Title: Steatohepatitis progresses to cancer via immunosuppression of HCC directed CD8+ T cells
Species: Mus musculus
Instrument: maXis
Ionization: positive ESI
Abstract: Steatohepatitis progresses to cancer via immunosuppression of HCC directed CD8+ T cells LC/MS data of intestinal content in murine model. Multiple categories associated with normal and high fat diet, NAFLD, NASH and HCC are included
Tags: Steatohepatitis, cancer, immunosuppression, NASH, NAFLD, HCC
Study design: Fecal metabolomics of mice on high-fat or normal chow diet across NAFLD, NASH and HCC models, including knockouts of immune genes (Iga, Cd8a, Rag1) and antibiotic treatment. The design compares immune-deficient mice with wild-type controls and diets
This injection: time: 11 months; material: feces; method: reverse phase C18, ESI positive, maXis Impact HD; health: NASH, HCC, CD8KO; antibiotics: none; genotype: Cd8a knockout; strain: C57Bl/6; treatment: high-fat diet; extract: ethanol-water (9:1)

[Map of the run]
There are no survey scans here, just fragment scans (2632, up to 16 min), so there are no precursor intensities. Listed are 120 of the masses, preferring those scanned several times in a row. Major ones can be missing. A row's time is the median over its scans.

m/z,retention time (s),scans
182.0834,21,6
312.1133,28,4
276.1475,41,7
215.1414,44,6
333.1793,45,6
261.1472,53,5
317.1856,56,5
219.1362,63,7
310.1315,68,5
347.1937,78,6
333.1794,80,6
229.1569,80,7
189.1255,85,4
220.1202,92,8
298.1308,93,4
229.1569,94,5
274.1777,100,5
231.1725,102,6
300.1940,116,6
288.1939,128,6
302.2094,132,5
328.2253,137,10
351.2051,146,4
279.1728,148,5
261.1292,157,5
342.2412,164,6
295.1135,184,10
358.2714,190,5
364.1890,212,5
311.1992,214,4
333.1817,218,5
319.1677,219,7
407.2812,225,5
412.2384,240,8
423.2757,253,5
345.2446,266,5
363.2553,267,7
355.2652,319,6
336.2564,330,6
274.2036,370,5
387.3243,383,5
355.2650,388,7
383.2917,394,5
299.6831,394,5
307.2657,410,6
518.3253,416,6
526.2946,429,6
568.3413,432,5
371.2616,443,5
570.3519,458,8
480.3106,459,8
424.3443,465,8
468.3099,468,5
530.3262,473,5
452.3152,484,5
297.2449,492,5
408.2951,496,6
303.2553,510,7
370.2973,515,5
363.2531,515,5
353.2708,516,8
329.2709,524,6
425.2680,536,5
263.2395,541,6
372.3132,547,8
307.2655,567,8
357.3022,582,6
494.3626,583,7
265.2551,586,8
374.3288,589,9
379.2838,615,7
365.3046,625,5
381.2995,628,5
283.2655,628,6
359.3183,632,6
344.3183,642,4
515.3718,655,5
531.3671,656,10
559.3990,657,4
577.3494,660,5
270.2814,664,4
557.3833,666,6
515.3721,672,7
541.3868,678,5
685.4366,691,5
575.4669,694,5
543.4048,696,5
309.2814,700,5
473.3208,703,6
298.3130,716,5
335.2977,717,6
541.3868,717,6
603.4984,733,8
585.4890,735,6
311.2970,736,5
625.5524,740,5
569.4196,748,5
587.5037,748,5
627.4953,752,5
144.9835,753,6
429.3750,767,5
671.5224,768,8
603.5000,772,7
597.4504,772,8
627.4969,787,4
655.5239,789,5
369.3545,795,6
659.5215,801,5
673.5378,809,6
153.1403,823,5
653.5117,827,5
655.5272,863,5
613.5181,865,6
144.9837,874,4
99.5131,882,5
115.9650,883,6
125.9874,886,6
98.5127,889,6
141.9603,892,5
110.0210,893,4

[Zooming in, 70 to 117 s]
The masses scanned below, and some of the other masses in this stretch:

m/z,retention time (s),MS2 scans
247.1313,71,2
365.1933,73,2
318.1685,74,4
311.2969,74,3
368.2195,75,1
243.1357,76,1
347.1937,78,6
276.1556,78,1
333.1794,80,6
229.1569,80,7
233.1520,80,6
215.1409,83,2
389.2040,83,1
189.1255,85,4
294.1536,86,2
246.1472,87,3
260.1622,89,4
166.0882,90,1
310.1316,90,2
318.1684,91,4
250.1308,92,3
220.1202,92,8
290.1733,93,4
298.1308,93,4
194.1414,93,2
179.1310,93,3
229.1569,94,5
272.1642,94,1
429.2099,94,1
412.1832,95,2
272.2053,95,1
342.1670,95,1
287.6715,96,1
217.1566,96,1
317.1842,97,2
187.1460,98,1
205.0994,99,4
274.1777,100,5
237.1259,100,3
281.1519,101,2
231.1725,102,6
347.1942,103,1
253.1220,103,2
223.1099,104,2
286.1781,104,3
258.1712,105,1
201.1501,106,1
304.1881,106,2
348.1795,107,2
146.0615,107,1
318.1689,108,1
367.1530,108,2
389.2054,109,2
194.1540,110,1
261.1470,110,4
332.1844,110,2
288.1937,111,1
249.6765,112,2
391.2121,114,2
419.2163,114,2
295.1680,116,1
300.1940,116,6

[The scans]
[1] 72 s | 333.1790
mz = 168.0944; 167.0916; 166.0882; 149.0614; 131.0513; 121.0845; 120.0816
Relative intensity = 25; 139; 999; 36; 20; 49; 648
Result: Best ion formula, uncertain: C13H25N4O6+. This spectrum alone may not be enough to confirm it. (p = 0.54)

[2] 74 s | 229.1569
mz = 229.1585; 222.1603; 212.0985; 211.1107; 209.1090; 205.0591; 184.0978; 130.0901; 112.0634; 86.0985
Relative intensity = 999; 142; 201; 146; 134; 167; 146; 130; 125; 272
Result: Losses from the precursor: C2H7N to 184.0978. Best ion formula, uncertain: C11H21N2O3+. This scan alone may not settle the call.

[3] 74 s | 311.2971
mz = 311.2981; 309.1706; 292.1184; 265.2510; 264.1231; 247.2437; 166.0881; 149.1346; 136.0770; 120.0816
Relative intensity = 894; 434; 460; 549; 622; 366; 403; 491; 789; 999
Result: Not annotated.

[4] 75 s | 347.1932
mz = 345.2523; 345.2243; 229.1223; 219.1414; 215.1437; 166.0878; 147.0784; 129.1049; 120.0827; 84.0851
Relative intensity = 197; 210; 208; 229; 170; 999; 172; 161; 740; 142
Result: Best ion formula, uncertain: C14H27N4O6+. This scan alone may not settle the call. (p = 0.67)

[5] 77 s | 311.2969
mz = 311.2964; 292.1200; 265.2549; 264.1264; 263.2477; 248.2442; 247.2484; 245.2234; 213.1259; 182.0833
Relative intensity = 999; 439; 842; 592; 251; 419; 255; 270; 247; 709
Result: Losses from the precursor: C2H6O to 265.2549. Best ion formula, uncertain: C20H39O2+.

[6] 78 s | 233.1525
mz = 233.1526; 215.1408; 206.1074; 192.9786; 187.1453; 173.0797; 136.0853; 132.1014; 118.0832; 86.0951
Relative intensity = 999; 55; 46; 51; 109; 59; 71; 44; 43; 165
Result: Losses from the precursor: H2O to 215.1408. Composition C10H21N2O4+; not identified further. This scan alone may not settle the call.

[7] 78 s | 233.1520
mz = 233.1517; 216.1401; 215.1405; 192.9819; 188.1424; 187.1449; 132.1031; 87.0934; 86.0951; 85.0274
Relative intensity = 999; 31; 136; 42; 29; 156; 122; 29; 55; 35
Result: Losses from the precursor: H2O to 215.1405, C6H10O4 to 87.0934. Peaks explained: 215.1405 C10H19N2O3+, 187.1449 C9H19N2O2+, 132.1031 C6H14NO2+, 87.0934 C4H11N2+. Likely formula C10H20N2O4 ([M+H]+, ion C10H21N2O4+).

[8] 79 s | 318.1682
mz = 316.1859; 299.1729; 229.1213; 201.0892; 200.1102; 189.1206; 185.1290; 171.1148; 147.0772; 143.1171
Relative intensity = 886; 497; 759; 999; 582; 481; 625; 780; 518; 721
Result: Likely formula C13H23N3O6 ([M+H]+, ion C13H24N3O6+). This scan alone may not settle the call. (p = 0.90)

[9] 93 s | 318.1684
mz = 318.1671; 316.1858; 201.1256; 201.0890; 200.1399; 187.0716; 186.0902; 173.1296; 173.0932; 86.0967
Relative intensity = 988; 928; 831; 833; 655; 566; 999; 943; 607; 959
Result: Likely formula C13H23N3O6 ([M+H]+, ion C13H24N3O6+). This scan alone may not settle the call. (p = 0.93)

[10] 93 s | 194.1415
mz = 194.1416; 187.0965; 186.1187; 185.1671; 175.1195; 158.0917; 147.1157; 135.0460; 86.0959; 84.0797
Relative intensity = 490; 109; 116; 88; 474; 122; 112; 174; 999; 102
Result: Small ions: 86.0959 C5H12N+. Often a marker: 86.0959 (leucine or isoleucine immonium); isomers are possible.

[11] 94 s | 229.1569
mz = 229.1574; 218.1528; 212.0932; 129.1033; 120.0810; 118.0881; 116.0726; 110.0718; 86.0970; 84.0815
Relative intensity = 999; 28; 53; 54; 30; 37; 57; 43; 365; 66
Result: Fragments: 86.0970 C5H12N+, 84.0815 C5H10N+. Likely formula C11H20N2O3 ([M+H]+, ion C11H21N2O3+). (p = 0.86) Class: Carboxylic acids and derivatives.

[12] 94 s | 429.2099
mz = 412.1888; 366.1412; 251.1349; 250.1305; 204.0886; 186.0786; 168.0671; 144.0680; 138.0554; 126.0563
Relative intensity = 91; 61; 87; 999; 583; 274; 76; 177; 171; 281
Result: Assigned product ions: 250.1305 C10H20NO6+, 204.0886 C8H14NO5+, 186.0786 C8H12NO4+, 126.0563 C6H8NO2+. Likely formula C16H29NO11 ([M+NH4]+, ion C16H33N2O11+). (p = 0.95). Class: Organooxygen compounds.
Possible structures for C16H29NO11 [M+NH4]+ (probability):
- CCOC1OC(CO)C(O)C(OC2OC(CO)C(O)C(O)C2O)C1NC(C)=O (in silico) (0.19)
- none of these (0.81)

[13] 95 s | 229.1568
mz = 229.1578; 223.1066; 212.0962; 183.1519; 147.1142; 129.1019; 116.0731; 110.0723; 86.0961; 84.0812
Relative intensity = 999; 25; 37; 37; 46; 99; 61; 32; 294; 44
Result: Losses from the precursor: CH2O2 to 183.1519. Fragments: 147.1142 C6H15N2O2+, 129.1019 C6H13N2O+, 86.0961 C5H12N+, 84.0812 C5H10N+. Likely formula C11H20N2O3 ([M+H]+, ion C11H21N2O3+). (p = 0.81) Class: Carboxylic acids and derivatives.

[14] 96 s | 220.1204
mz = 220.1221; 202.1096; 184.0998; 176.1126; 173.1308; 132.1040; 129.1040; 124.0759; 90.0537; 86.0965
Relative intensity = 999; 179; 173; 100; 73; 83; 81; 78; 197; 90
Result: Losses from the precursor: H2O to 202.1096, 2 H2O to 184.0998. Small ions: 132.1040 C6H14NO2+, 129.1040 C6H13N2O+, 86.0965 C5H12N+. Often a marker: 86.0965 (leucine or isoleucine immonium); isomers are possible.

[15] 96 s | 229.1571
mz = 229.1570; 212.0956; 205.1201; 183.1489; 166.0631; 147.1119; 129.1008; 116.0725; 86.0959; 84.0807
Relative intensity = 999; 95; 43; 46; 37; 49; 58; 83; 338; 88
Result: Likely formula C11H20N2O3 ([M+H]+, ion C11H21N2O3+). (p = 0.75) Class: Carboxylic acids and derivatives. This scan alone may not settle the call.

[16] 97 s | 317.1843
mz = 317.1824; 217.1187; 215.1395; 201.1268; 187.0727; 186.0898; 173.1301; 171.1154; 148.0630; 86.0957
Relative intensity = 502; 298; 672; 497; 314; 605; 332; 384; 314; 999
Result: Assigned product ions: 215.1395 C10H19N2O3+, 171.1154 C8H15N2O2+, 86.0957 C5H12N+. Likely formula C13H24N4O5 ([M+H]+, ion C13H25N4O5+). (p = 0.84)

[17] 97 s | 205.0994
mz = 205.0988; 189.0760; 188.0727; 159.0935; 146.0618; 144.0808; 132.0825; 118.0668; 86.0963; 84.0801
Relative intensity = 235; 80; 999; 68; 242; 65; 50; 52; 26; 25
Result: Losses from the precursor: NH3 to 188.0727. Assigned ions: 188.0727 C11H10NO2+, 146.0618 C9H8NO+. Likely Tryptophan, NC(Cc1c[nH]c2ccccc12)C(=O)O (C11H12N2O2, [M+H]+). (p = 0.83). Class: Indoles and derivatives.
Possible structures for C11H12N2O2 [M+H]+ (probability):
- Tryptophan, NC(Cc1c[nH]c2ccccc12)C(=O)O (0.83)
- none of these (0.17)

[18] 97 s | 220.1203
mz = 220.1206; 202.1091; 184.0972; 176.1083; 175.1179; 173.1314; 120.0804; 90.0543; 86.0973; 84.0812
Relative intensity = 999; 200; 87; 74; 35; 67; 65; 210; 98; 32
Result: Losses from the precursor: H2O to 202.1091. Fragments: 202.1091 C9H16NO4+, 90.0543 C3H8NO2+, 86.0973 C5H12N+. Likely pantothenic acid, CC(C)(CO)C(O)C(=O)NCCC(=O)O (C9H17NO5, [M+H]+). (p = 0.78).
Possible structures for C9H17NO5 [M+H]+ (probability):
- pantothenic acid, CC(C)(CO)C(O)C(=O)NCCC(=O)O (0.78)
- none of these (0.22)

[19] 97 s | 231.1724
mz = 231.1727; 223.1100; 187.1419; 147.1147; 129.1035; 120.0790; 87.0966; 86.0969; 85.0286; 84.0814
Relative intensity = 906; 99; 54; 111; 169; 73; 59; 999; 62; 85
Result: Assigned ions: 129.1035 C6H13N2O+, 86.0969 C5H12N+. Likely formula C11H22N2O3 ([M+H]+, ion C11H23N2O3+). (p = 0.95).
Possible structures for C11H22N2O3 [M+H]+ (probability):
- CCCCNCC(=O)NC(C(=O)O)C(C)C (0.06)
- Leucylvaline, CC(C)CC(N)C(=O)NC(C(=O)O)C(C)C (0.04)
- none of these (0.90)

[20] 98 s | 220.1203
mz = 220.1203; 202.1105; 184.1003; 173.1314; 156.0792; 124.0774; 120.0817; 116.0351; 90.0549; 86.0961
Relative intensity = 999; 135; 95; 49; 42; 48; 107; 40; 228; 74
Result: Losses from the precursor: H2O to 202.1105, 2 H2O to 184.1003. Likely pantothenic acid, CC(C)(CO)C(O)C(=O)NCCC(=O)O (C9H17NO5, [M+H]+). This scan alone may not settle the call. (p = 0.73).
Possible structures for C9H17NO5 [M+H]+ (probability):
- pantothenic acid, CC(C)(CO)C(O)C(=O)NCCC(=O)O (0.73)
- none of these (0.27)

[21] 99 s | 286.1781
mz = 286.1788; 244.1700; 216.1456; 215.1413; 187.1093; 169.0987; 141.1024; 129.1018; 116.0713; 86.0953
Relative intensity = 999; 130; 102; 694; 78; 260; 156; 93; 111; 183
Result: Fragments: 215.1413 C10H19N2O3+, 187.1093 C8H15N2O3+, 169.0987 C8H13N2O2+, 141.1024 C7H13N2O+, 129.1018 C6H13N2O+, 116.0713 C5H10NO2+. Likely formula C13H23N3O4 ([M+H]+, ion C13H24N3O4+). (p = 0.76).
Possible structures for C13H23N3O4 [M+H]+ (probability):
- Ala-Pro-Val, CC(N)C(=O)N1CCCC1C(=O)NC(C(=O)O)C(C)C (0.24)
- none of these (0.76)

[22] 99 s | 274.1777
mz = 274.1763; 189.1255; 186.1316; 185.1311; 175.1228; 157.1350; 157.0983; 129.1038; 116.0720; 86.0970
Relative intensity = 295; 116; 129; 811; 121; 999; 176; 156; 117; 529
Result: Fragment formulas: 185.1311 C9H17N2O2+, 157.1350 C8H17N2O+, 86.0970 C5H12N+. Likely formula C12H23N3O4 ([M+H]+, ion C12H24N3O4+). (p = 0.88)

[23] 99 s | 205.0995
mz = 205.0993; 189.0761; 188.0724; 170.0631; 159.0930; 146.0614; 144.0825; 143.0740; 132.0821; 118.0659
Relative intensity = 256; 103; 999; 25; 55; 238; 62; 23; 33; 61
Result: Losses from the precursor: NH3 to 188.0724. Fragments: 188.0724 C11H10NO2+, 146.0614 C9H8NO+, 144.0825 C10H10N+. Likely Tryptophan, NC(Cc1c[nH]c2ccccc12)C(=O)O (C11H12N2O2, [M+H]+). (p = 0.84). Class: Indoles and derivatives.
Possible structures for C11H12N2O2 [M+H]+ (probability):
- Tryptophan, NC(Cc1c[nH]c2ccccc12)C(=O)O (0.84)
- none of these (0.16)

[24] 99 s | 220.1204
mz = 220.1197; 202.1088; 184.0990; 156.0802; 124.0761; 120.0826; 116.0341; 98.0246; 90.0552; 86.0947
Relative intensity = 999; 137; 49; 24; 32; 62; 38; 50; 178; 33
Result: Losses from the precursor: H2O to 202.1088, 2 H2O to 184.0990. Peaks explained: 202.1088 C9H16NO4+, 184.0990 C9H14NO3+, 120.0826 C8H10N+, 116.0341 C4H6NO3+, 98.0246 C4H4NO2+, 90.0552 C3H8NO2+. Likely pantothenic acid, CC(C)(CO)C(O)C(=O)NCCC(=O)O (C9H17NO5, [M+H]+). (p = 0.88). Class: Organooxygen compounds.
Possible structures for C9H17NO5 [M+H]+ (probability):
- pantothenic acid, CC(C)(CO)C(O)C(=O)NCCC(=O)O (0.88)
- none of these (0.12)

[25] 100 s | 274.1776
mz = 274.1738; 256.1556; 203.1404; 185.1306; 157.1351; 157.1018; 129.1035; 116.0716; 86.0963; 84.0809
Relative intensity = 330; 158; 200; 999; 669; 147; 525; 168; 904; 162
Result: Peaks explained: 185.1306 C9H17N2O2+, 86.0963 C5H12N+. Likely formula C12H23N3O4 ([M+H]+, ion C12H24N3O4+). (p = 0.87)

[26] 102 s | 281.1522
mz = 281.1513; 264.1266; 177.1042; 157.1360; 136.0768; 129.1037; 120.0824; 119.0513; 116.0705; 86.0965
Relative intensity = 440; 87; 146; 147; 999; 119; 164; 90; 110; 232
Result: Peaks explained: 157.1360 C8H17N2O+, 136.0768 C8H10NO+, 120.0824 C8H10N+, 86.0965 C5H12N+. Likely Tyrosyl-Valine, CC(C)C(NC(=O)C(N)Cc1ccc(O)cc1)C(=O)O or a close isomer (C14H20N2O4, [M+H]+). (p = 0.80) Class: Carboxylic acids and derivatives.

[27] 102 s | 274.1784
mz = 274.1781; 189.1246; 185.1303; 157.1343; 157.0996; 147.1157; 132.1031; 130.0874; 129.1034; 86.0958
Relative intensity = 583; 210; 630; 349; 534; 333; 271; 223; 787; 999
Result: Likely formula C12H23N3O4 ([M+H]+, ion C12H24N3O4+). This scan alone may not settle the call. (p = 0.71)

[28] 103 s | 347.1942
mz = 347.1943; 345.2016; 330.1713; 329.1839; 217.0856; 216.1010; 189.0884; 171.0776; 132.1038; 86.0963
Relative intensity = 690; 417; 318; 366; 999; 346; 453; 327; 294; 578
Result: Losses from the precursor: H2O to 329.1839. Likely formula C14H26N4O6 ([M+H]+, ion C14H27N4O6+). (p = 0.93) Class: Polypeptides. This scan alone may not settle the call.

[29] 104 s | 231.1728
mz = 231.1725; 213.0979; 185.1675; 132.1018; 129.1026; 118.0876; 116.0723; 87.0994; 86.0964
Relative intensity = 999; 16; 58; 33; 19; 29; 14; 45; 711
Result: Fragments: 185.1675 C10H21N2O+, 86.0964 C5H12N+. [M+H]+ of C11H22N2O3; a weak lead is H-Ile-Val-OH, CCC(C)C(N)C(=O)NC(C(=O)O)C(C)C or something close to it. (p = 0.50) Class: Carboxylic acids and derivatives.

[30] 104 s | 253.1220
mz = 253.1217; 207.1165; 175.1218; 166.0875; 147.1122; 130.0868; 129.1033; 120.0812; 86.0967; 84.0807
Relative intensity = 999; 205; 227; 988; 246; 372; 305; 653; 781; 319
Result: Losses from the precursor: CH2O2 to 207.1165. Fragment formulas: 166.0875 C9H12NO2+, 130.0868 C6H12NO2+, 120.0812 C8H10N+, 86.0967 C5H12N+. Likely Ser-phe, NC(CO)C(=O)NC(Cc1ccccc1)C(=O)O or a close isomer (C12H16N2O4, [M+H]+). (p = 0.70)

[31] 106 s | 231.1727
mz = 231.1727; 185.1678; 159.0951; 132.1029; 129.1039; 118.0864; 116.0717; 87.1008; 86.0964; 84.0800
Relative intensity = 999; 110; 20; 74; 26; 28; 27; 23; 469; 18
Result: Losses from the precursor: CH2O2 to 185.1678. Assigned ions: 132.1029 C6H14NO2+, 118.0864 C5H12NO2+, 86.0964 C5H12N+. Likely formula C11H22N2O3 ([M+H]+, ion C11H23N2O3+). (p = 0.97) Class: Carboxylic acids and derivatives.

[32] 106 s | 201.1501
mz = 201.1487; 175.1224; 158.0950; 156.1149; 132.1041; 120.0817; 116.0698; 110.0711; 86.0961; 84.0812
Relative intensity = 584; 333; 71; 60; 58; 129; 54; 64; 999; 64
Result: Small ions: 132.1041 C6H14NO2+.

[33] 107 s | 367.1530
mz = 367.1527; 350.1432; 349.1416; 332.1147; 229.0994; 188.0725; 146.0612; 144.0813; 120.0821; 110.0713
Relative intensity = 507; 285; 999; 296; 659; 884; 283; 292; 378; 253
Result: Losses from the precursor: H2O to 349.1416, H2O + NH3 to 332.1147. Likely 1-beta-D-Glucopyranosyl-L-tryptophan, NC(Cc1cn(C2OC(CO)C(O)C(O)C2O)c2ccccc12)C(=O)O or a close isomer (C17H22N2O7, [M+H]+). (p = 0.79)

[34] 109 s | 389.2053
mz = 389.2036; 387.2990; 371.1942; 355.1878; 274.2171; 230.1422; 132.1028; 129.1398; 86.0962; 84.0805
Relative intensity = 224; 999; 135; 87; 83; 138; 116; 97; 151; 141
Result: Losses from the precursor: H2O to 371.1942. Peaks explained: 371.1942 C16H27N4O6+, 132.1028 C6H14NO2+, 86.0962 C5H12N+, 84.0805 C5H10N+. Likely formula C16H28N4O7 ([M+H]+, ion C16H29N4O7+).

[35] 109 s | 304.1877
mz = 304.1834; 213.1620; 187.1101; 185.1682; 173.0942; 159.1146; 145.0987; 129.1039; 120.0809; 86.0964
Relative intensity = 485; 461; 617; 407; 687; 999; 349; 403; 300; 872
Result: Fragments: 187.1101 C8H15N2O3+, 173.0942 C7H13N2O3+, 159.1146 C7H15N2O2+, 86.0964 C5H12N+. Likely formula C13H25N3O5 ([M+H]+, ion C13H26N3O5+). (p = 0.79)

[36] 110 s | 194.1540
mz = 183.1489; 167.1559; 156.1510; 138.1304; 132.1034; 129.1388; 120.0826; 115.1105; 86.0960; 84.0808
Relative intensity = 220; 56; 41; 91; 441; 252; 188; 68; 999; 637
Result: Small ions: 120.0826 C8H10N+, 86.0960 C5H12N+, 84.0808 C5H10N+. Often a marker: 120.0826 (phenylalanine immonium), 86.0960 (leucine or isoleucine immonium), 84.0808 (lysine or pipecolate immonium); isomers are possible.

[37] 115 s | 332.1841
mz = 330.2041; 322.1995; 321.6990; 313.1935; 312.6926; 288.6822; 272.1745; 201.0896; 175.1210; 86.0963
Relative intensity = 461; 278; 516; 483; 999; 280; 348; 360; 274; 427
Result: Composition C14H26N3O6+; not identified further. This scan alone may not settle the call. Much of the strong signal is not assigned to this ion.

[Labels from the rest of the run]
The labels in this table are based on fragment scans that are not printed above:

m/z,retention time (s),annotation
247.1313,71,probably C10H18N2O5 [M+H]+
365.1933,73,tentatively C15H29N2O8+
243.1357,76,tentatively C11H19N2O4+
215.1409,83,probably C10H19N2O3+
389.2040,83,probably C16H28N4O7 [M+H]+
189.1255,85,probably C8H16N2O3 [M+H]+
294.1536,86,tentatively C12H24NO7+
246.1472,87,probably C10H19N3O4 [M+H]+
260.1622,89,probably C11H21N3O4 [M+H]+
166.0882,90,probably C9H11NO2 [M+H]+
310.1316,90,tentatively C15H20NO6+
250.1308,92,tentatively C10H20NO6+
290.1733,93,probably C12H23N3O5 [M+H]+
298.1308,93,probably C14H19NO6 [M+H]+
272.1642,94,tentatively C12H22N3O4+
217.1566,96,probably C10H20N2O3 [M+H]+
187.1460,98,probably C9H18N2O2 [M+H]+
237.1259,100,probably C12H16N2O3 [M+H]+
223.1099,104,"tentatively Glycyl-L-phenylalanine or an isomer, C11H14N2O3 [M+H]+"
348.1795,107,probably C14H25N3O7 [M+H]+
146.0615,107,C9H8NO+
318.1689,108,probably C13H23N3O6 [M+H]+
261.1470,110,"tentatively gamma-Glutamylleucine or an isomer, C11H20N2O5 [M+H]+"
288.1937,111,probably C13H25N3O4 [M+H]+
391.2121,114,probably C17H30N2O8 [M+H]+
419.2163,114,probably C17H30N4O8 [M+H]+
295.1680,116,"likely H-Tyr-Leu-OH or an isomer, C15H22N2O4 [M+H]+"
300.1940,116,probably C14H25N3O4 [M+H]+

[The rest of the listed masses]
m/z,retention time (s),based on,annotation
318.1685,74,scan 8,probably C13H23N3O6 [M+H]+
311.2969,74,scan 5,tentatively C20H39O2+
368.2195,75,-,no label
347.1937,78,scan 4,tentatively C14H27N4O6+
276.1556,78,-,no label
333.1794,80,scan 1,tentatively C13H25N4O6+
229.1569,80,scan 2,tentatively C11H21N2O3+
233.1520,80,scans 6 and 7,probably C10H20N2O4 [M+H]+
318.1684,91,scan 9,probably C13H23N3O6 [M+H]+
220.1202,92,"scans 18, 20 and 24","likely pantothenic acid, C9H17NO5 [M+H]+"
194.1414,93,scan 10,no label
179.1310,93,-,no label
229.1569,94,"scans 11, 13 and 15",probably C11H20N2O3 [M+H]+
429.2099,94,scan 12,probably C16H29NO11 [M+NH4]+
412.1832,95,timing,probably [M+H]+ of the molecule that gives 429.2099 (C16H29NO11)
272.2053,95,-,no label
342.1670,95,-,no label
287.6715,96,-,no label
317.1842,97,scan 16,probably C13H24N4O5 [M+H]+
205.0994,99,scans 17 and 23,"likely Tryptophan, C11H12N2O2 [M+H]+"
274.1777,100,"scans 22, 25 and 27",probably C12H23N3O4 [M+H]+
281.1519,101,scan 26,"likely Tyrosyl-Valine or an isomer, C14H20N2O4 [M+H]+"
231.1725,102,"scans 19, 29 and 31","tentatively H-Ile-Val-OH or an isomer, C11H22N2O3 [M+H]+"
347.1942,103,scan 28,probably C14H26N4O6 [M+H]+
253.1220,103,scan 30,"likely Ser-phe or an isomer, C12H16N2O4 [M+H]+"
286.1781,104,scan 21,probably C13H23N3O4 [M+H]+
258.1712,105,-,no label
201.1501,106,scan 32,no label
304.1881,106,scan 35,probably C13H25N3O5 [M+H]+
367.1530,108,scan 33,"likely 1-beta-D-Glucopyranosyl-L-tryptophan or an isomer, C17H22N2O7 [M+H]+"
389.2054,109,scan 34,probably C16H28N4O7 [M+H]+
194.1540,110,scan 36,no label
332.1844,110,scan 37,probably C14H26N3O6+ (the spectrum may be mixed)
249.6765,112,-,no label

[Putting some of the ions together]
- At 94 s, 2 masses probably come from one molecule, C16H29NO11: 429.2099 [M+NH4]+ and 412.1832 [M+H]+.